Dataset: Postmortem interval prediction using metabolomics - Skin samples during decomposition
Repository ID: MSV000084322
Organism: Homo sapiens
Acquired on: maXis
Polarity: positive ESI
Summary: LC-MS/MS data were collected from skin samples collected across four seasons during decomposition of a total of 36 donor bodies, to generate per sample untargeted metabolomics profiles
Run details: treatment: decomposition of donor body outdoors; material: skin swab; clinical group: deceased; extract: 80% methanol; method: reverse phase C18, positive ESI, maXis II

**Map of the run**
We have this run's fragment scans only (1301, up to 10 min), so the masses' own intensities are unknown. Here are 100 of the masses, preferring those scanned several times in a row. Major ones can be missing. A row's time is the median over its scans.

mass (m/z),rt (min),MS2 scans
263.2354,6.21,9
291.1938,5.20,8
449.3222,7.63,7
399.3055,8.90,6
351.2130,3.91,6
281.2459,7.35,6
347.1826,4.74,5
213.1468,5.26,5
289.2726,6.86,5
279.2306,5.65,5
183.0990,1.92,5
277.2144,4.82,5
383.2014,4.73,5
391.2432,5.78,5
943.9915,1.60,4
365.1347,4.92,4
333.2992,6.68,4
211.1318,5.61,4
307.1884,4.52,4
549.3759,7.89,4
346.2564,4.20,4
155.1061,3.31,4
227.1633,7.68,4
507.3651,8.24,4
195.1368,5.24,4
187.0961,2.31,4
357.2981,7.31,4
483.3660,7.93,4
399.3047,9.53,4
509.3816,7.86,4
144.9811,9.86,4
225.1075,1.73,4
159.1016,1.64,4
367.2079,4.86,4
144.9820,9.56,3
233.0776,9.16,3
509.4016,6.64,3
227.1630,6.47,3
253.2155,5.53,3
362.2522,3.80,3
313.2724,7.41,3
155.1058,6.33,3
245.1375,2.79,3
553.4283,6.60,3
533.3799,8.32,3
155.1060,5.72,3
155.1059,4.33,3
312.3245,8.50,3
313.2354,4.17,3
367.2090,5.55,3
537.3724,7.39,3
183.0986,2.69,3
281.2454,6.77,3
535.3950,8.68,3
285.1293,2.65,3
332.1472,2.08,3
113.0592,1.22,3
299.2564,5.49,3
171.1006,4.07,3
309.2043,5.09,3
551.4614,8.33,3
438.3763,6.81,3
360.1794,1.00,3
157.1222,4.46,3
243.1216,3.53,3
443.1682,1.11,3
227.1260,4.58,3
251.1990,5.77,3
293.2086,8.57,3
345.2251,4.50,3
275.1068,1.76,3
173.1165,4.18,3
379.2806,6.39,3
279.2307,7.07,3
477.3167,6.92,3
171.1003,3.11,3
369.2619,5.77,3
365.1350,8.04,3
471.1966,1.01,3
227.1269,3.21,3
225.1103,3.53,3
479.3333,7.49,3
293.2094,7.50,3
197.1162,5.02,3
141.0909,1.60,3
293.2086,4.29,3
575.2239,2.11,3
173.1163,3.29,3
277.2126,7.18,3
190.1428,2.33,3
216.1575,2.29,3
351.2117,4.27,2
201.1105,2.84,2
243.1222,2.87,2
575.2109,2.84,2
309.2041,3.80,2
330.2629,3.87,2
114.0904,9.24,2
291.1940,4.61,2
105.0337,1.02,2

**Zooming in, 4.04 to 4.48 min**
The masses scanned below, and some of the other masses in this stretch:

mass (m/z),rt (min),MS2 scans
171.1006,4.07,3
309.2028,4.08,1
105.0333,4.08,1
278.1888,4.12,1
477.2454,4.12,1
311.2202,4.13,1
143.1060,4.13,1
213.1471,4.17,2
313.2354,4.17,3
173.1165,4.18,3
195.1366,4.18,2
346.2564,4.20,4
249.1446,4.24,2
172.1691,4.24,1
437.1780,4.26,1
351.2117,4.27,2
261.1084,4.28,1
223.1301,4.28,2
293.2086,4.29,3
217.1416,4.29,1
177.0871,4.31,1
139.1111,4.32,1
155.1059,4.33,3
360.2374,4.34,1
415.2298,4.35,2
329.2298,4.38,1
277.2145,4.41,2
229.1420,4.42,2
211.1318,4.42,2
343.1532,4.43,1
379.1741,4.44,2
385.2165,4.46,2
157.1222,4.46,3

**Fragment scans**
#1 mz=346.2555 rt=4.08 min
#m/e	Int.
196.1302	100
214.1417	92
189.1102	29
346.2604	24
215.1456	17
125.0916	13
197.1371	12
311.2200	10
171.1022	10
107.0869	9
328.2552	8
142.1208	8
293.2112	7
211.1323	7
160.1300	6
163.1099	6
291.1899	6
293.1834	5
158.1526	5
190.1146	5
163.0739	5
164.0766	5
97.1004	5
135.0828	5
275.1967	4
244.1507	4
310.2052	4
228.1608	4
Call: Ion C18H36NO5+, likely [M+H]+ of C18H35NO5; structure open.

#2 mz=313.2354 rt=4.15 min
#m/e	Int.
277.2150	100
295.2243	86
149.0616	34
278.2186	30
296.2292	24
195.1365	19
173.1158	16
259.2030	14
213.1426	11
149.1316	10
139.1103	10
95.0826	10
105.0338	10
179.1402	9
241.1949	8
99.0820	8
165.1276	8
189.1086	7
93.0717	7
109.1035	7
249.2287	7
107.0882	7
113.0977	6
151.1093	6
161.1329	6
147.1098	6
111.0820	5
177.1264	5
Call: Ion formula C18H33O4+; adduct and structure open. Confidence 1.00.
Assigned peaks: 295.2243 = C18H31O3+ loss of H2O | 277.2150 = C18H29O2+ loss of 2 H2O | 259.2030 = C18H27O+ loss of 3 H2O | 241.1949 = C18H25+ | 195.1365 = C12H19O2+ loss of C6H14O2 | 173.1158 = C9H17O3+ loss of C9H16O | 165.1276 = C11H17O+ loss of C7H16O3 | 161.1329 = C12H17+ | 149.1316 = C11H17+ loss of C7H16O4 | 139.1103 = C9H15O+ loss of C9H18O3 | 113.0977 = C7H13O+ | 111.0820 = C7H11O+ | 105.0338 = C7H5O+ | 99.0820 = C6H11O+

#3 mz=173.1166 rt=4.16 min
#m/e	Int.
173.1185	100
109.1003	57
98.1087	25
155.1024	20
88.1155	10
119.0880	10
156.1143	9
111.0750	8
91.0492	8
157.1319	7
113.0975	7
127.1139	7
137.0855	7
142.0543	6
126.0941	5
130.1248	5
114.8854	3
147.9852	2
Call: Ion C9H17O3+, likely [M+H]+ of C9H16O3; structure open. Confidence 0.83.
Assigned peaks: 173.1185 = C9H17O3+ (precursor) | 113.0975 = C7H13O+ loss of C2H4O2 | 109.1003 = C8H13+ loss of CH2O2 + H2O
Structure candidates for C9H16O3 [M+H]+, most likely first: Hexacyclonate, O=C(O)CC1(CO)CCCCC1: 0.29 | 2,4,6-trimethyloxane-4-carboxylic acid, CC1CC(C)(C(=O)O)CC(C)O1: 0.03 | none of these: 0.68

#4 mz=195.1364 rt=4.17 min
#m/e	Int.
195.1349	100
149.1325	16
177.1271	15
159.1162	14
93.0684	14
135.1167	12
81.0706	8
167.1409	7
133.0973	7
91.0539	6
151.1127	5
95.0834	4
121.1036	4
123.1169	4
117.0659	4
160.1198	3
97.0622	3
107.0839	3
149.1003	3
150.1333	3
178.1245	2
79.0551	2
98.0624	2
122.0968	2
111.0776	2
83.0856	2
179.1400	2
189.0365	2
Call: Neutral losses: H2O to 177.1271, 2 H2O to 159.1162, CH2O2 to 149.1325, C2H4O2 to 135.1167. By mass alone: 122.0968 C8H12N+, 83.0856 C6H11+.

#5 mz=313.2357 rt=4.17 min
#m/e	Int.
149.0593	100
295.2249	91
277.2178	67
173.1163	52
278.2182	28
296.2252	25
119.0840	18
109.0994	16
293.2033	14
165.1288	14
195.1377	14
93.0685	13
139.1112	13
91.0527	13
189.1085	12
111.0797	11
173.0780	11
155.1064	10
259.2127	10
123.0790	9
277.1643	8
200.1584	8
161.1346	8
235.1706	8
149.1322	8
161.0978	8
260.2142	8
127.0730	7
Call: Ion formula C18H33O4+; adduct and structure open. Confidence 1.00.
Assigned peaks: 295.2249 = C18H31O3+ loss of H2O | 277.2178 = C18H29O2+ loss of 2 H2O | 235.1706 = C15H23O2+ | 195.1377 = C12H19O2+ loss of C6H14O2 | 173.1163 = C9H17O3+ loss of C9H16O | 165.1288 = C11H17O+ loss of C7H16O3 | 161.0978 = C11H13O+ | 155.1064 = C9H15O2+ loss of C9H18O2 | 149.1322 = C11H17+ loss of C7H16O4 | 149.0593 = C9H9O2+ | 139.1112 = C9H15O+ loss of C9H18O3 | 123.0790 = C8H11O+ loss of C10H22O3 | 119.0840 = C9H11+ | 111.0797 = C7H11O+ | 93.0685 = C7H9+ | 91.0527 = C7H7+

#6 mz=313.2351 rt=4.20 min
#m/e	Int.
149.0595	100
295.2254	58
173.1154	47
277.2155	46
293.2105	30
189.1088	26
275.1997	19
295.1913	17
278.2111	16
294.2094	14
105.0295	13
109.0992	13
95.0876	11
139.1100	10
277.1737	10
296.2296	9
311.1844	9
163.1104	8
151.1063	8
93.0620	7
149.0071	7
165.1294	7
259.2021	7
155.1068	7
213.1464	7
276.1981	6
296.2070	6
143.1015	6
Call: Best ion formula, uncertain: C18H33O4+.

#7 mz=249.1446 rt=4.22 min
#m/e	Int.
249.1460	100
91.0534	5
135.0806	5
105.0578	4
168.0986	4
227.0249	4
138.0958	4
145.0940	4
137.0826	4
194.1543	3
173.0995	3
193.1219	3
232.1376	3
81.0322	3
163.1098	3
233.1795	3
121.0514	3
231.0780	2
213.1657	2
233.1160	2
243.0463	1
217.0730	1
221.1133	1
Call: Ion formula C13H22NaO3+; adduct and structure open. Another ion of the same compound would help confirm this.

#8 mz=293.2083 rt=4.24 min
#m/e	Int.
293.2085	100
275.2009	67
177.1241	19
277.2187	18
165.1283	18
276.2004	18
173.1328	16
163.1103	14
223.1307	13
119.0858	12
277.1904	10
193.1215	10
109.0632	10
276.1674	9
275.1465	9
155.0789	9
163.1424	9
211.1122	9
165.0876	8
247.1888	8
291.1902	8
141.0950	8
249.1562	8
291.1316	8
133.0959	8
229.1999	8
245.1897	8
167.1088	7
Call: Best ion formula, uncertain: C18H29O3+. A better scan would help confirm this.

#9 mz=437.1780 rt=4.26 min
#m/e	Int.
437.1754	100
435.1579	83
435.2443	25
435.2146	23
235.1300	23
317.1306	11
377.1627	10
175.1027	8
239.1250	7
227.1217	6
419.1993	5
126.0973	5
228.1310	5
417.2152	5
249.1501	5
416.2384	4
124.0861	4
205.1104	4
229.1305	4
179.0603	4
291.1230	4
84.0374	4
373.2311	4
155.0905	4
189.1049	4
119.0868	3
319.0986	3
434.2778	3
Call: Best ion formula, uncertain: C20H30NaO9+. A better scan would help confirm this.

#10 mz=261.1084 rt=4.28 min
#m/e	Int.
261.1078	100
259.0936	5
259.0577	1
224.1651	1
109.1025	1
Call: Best ion formula, uncertain: C13H18NaO4+. A better scan would help confirm this.

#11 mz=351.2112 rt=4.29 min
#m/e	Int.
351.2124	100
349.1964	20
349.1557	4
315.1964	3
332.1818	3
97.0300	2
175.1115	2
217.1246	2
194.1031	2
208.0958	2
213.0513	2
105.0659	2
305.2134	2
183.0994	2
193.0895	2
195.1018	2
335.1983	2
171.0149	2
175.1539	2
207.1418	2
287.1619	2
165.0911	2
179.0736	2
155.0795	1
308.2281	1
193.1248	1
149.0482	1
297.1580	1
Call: Best ion formula, uncertain: C18H32NaO5+. Another ion of the same compound would help confirm this.

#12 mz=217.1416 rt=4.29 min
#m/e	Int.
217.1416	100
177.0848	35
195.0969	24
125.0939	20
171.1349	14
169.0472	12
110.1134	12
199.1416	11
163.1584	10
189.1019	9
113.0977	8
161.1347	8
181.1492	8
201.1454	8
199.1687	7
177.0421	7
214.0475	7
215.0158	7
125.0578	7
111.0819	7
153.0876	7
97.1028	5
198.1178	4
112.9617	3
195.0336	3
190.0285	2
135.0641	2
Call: Ion formula C11H21O4+; adduct and structure open. A better scan would help confirm this.

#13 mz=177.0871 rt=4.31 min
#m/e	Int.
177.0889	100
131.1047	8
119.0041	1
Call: Best ion formula, uncertain: C9H14NaO2+. A better scan would help confirm this.

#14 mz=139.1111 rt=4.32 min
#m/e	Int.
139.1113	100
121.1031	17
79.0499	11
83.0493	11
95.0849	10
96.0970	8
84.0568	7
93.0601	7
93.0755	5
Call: Ion C9H15O+, likely [M+H]+ of C9H14O; structure open.

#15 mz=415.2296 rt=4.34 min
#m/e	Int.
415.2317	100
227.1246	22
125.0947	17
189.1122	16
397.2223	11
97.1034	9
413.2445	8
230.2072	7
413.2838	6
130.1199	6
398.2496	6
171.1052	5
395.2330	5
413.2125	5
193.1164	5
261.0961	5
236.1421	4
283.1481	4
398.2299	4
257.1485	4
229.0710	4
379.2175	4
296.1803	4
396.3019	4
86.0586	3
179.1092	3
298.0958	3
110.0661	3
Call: Best ion formula, uncertain: C21H35O8+. May be an in-source fragment.

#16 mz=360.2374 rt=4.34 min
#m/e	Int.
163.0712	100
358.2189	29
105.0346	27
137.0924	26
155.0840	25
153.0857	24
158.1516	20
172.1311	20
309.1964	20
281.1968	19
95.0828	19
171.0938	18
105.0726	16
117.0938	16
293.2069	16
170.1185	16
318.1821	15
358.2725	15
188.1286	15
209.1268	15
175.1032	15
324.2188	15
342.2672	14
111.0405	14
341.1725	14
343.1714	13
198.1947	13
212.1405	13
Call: Neutral losses: 2 H2O to 324.2188.

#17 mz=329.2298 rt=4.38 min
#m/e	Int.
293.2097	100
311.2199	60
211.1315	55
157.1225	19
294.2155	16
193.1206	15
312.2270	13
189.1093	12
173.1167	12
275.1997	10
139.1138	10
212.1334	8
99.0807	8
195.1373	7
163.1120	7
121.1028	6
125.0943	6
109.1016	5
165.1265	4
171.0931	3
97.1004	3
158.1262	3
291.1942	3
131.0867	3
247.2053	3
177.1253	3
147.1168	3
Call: Ion C18H33O5+, likely [M+H]+ of C18H32O5; structure open. Confidence 0.83.
Assigned peaks: 311.2199 = C18H31O4+ loss of H2O | 293.2097 = C18H29O3+ loss of 2 H2O | 275.1997 = C18H27O2+ loss of 3 H2O | 211.1315 = C12H19O3+ loss of C6H14O2 | 195.1373 = C12H19O2+ loss of C6H14O3 | 173.1167 = C9H17O3+ loss of C9H16O2 | 163.1120 = C11H15O+ | 157.1225 = C9H17O2+ loss of C9H16O3 | 121.1028 = C9H13+ | 109.1016 = C8H13+ | 99.0807 = C6H11O+

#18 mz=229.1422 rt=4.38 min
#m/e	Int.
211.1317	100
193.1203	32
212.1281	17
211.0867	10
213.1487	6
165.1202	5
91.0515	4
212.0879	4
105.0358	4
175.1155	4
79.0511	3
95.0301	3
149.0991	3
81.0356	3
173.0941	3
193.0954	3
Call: Ion C12H21O4+, likely [M+H]+ of C12H20O4; structure open. A better scan would help confirm this. Confidence 0.74.
Assigned peaks: 211.1317 = C12H19O3+ loss of H2O | 193.1203 = C12H17O2+ loss of 2 H2O

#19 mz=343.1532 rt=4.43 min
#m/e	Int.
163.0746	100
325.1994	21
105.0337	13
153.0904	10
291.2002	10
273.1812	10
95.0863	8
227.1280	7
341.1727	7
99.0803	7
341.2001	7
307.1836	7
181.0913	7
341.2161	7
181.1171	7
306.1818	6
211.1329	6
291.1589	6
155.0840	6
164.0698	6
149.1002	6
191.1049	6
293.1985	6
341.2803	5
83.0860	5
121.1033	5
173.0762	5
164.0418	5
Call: Likely Di(propylene glycol) dibenzoate, CC(COCC(C)OC(=O)c1ccccc1)OC(=O)c1ccccc1 or a close isomer (C20H22O5, [M+H]+). Confidence 0.74.
Assigned peaks: 227.1280 = C12H19O4+ loss of C8H4O | 211.1329 = C12H19O3+ loss of C8H4O2 | 191.1049 = C12H15O2+ loss of C8H8O3 | 163.0746 = C10H11O2+ loss of C10H12O3 | 155.0840 = C12H11+ loss of C8H12O5 | 153.0904 = C9H13O2+ loss of C11H10O3 | 105.0337 = C7H5O+ | 99.0803 = C6H11O+ | 95.0863 = C7H11+ | 83.0860 = C6H11+
Structure candidates for C20H22O5 [M+H]+, most likely first: Di(propylene glycol) dibenzoate, CC(COCC(C)OC(=O)c1ccccc1)OC(=O)c1ccccc1: 0.43 | 3-(2-benzoyloxypropoxy)propyl benzoate, CC(COCCCOC(=O)c1ccccc1)OC(=O)c1ccccc1: 0.03 | none of these: 0.54

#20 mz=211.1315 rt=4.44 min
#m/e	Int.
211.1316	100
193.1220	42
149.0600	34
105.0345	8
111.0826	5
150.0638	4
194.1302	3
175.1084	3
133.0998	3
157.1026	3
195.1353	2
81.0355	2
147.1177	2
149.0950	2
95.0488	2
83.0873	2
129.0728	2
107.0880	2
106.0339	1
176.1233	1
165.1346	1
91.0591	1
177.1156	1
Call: Ion formula C12H19O3+; adduct and structure open. Confidence 1.00.
Assigned peaks: 211.1316 = C12H19O3+ (precursor) | 193.1220 = C12H17O2+ loss of H2O | 157.1026 = C12H13+ loss of 3 H2O | 149.0950 = C10H13O+ loss of C2H6O2 | 149.0600 = C9H9O2+ | 147.1177 = C11H15+ loss of CH2O2 + H2O | 133.0998 = C10H13+ loss of C2H6O3 | 105.0345 = C7H5O+ | 95.0488 = C6H7O+ loss of C6H12O2 | 83.0873 = C6H11+ loss of C6H8O3

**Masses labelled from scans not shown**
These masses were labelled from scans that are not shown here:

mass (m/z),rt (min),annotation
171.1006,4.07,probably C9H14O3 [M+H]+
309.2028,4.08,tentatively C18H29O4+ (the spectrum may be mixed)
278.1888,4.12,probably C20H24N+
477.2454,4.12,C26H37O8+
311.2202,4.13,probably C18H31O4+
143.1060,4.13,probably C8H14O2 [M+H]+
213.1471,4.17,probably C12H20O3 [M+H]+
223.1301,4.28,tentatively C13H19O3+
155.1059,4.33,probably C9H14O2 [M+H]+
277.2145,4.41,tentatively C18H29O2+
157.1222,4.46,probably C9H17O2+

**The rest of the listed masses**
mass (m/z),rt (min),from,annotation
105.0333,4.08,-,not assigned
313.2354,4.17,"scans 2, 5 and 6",C18H33O4+
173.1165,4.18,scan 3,probably C9H16O3 [M+H]+
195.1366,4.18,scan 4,not assigned
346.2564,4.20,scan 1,probably C18H35NO5 [M+H]+
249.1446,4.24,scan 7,probably C13H22NaO3+
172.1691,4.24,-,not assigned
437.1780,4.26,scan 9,tentatively C20H30NaO9+
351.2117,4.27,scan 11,tentatively C18H32NaO5+
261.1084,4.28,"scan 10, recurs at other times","tentatively C13H18NaO4+ (perhaps background, or a peak's tail)"
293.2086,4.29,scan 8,tentatively C18H29O3+
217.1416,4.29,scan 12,probably C11H21O4+
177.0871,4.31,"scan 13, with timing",probably [M+Na]+ of the molecule that gives 155.1059 (C9H14O2)
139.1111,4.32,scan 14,probably C9H14O [M+H]+
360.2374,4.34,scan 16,not assigned
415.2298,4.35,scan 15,tentatively C21H35O8+
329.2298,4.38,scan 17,probably C18H32O5 [M+H]+
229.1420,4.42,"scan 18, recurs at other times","probably C12H20O4 [M+H]+ (perhaps background, or a peak's tail)"
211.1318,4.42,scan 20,C12H19O3+
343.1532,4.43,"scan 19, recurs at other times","likely Di(propylene glycol) dibenzoate or an isomer, C20H22O5 [M+H]+, usually a lab contaminant (perhaps background, or a peak's tail)"
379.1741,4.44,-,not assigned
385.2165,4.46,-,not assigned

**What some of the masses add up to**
- At 4.33 min, 2 masses probably come from one molecule, C9H14O2: 155.1059 [M+H]+ and 177.0871 [M+Na]+.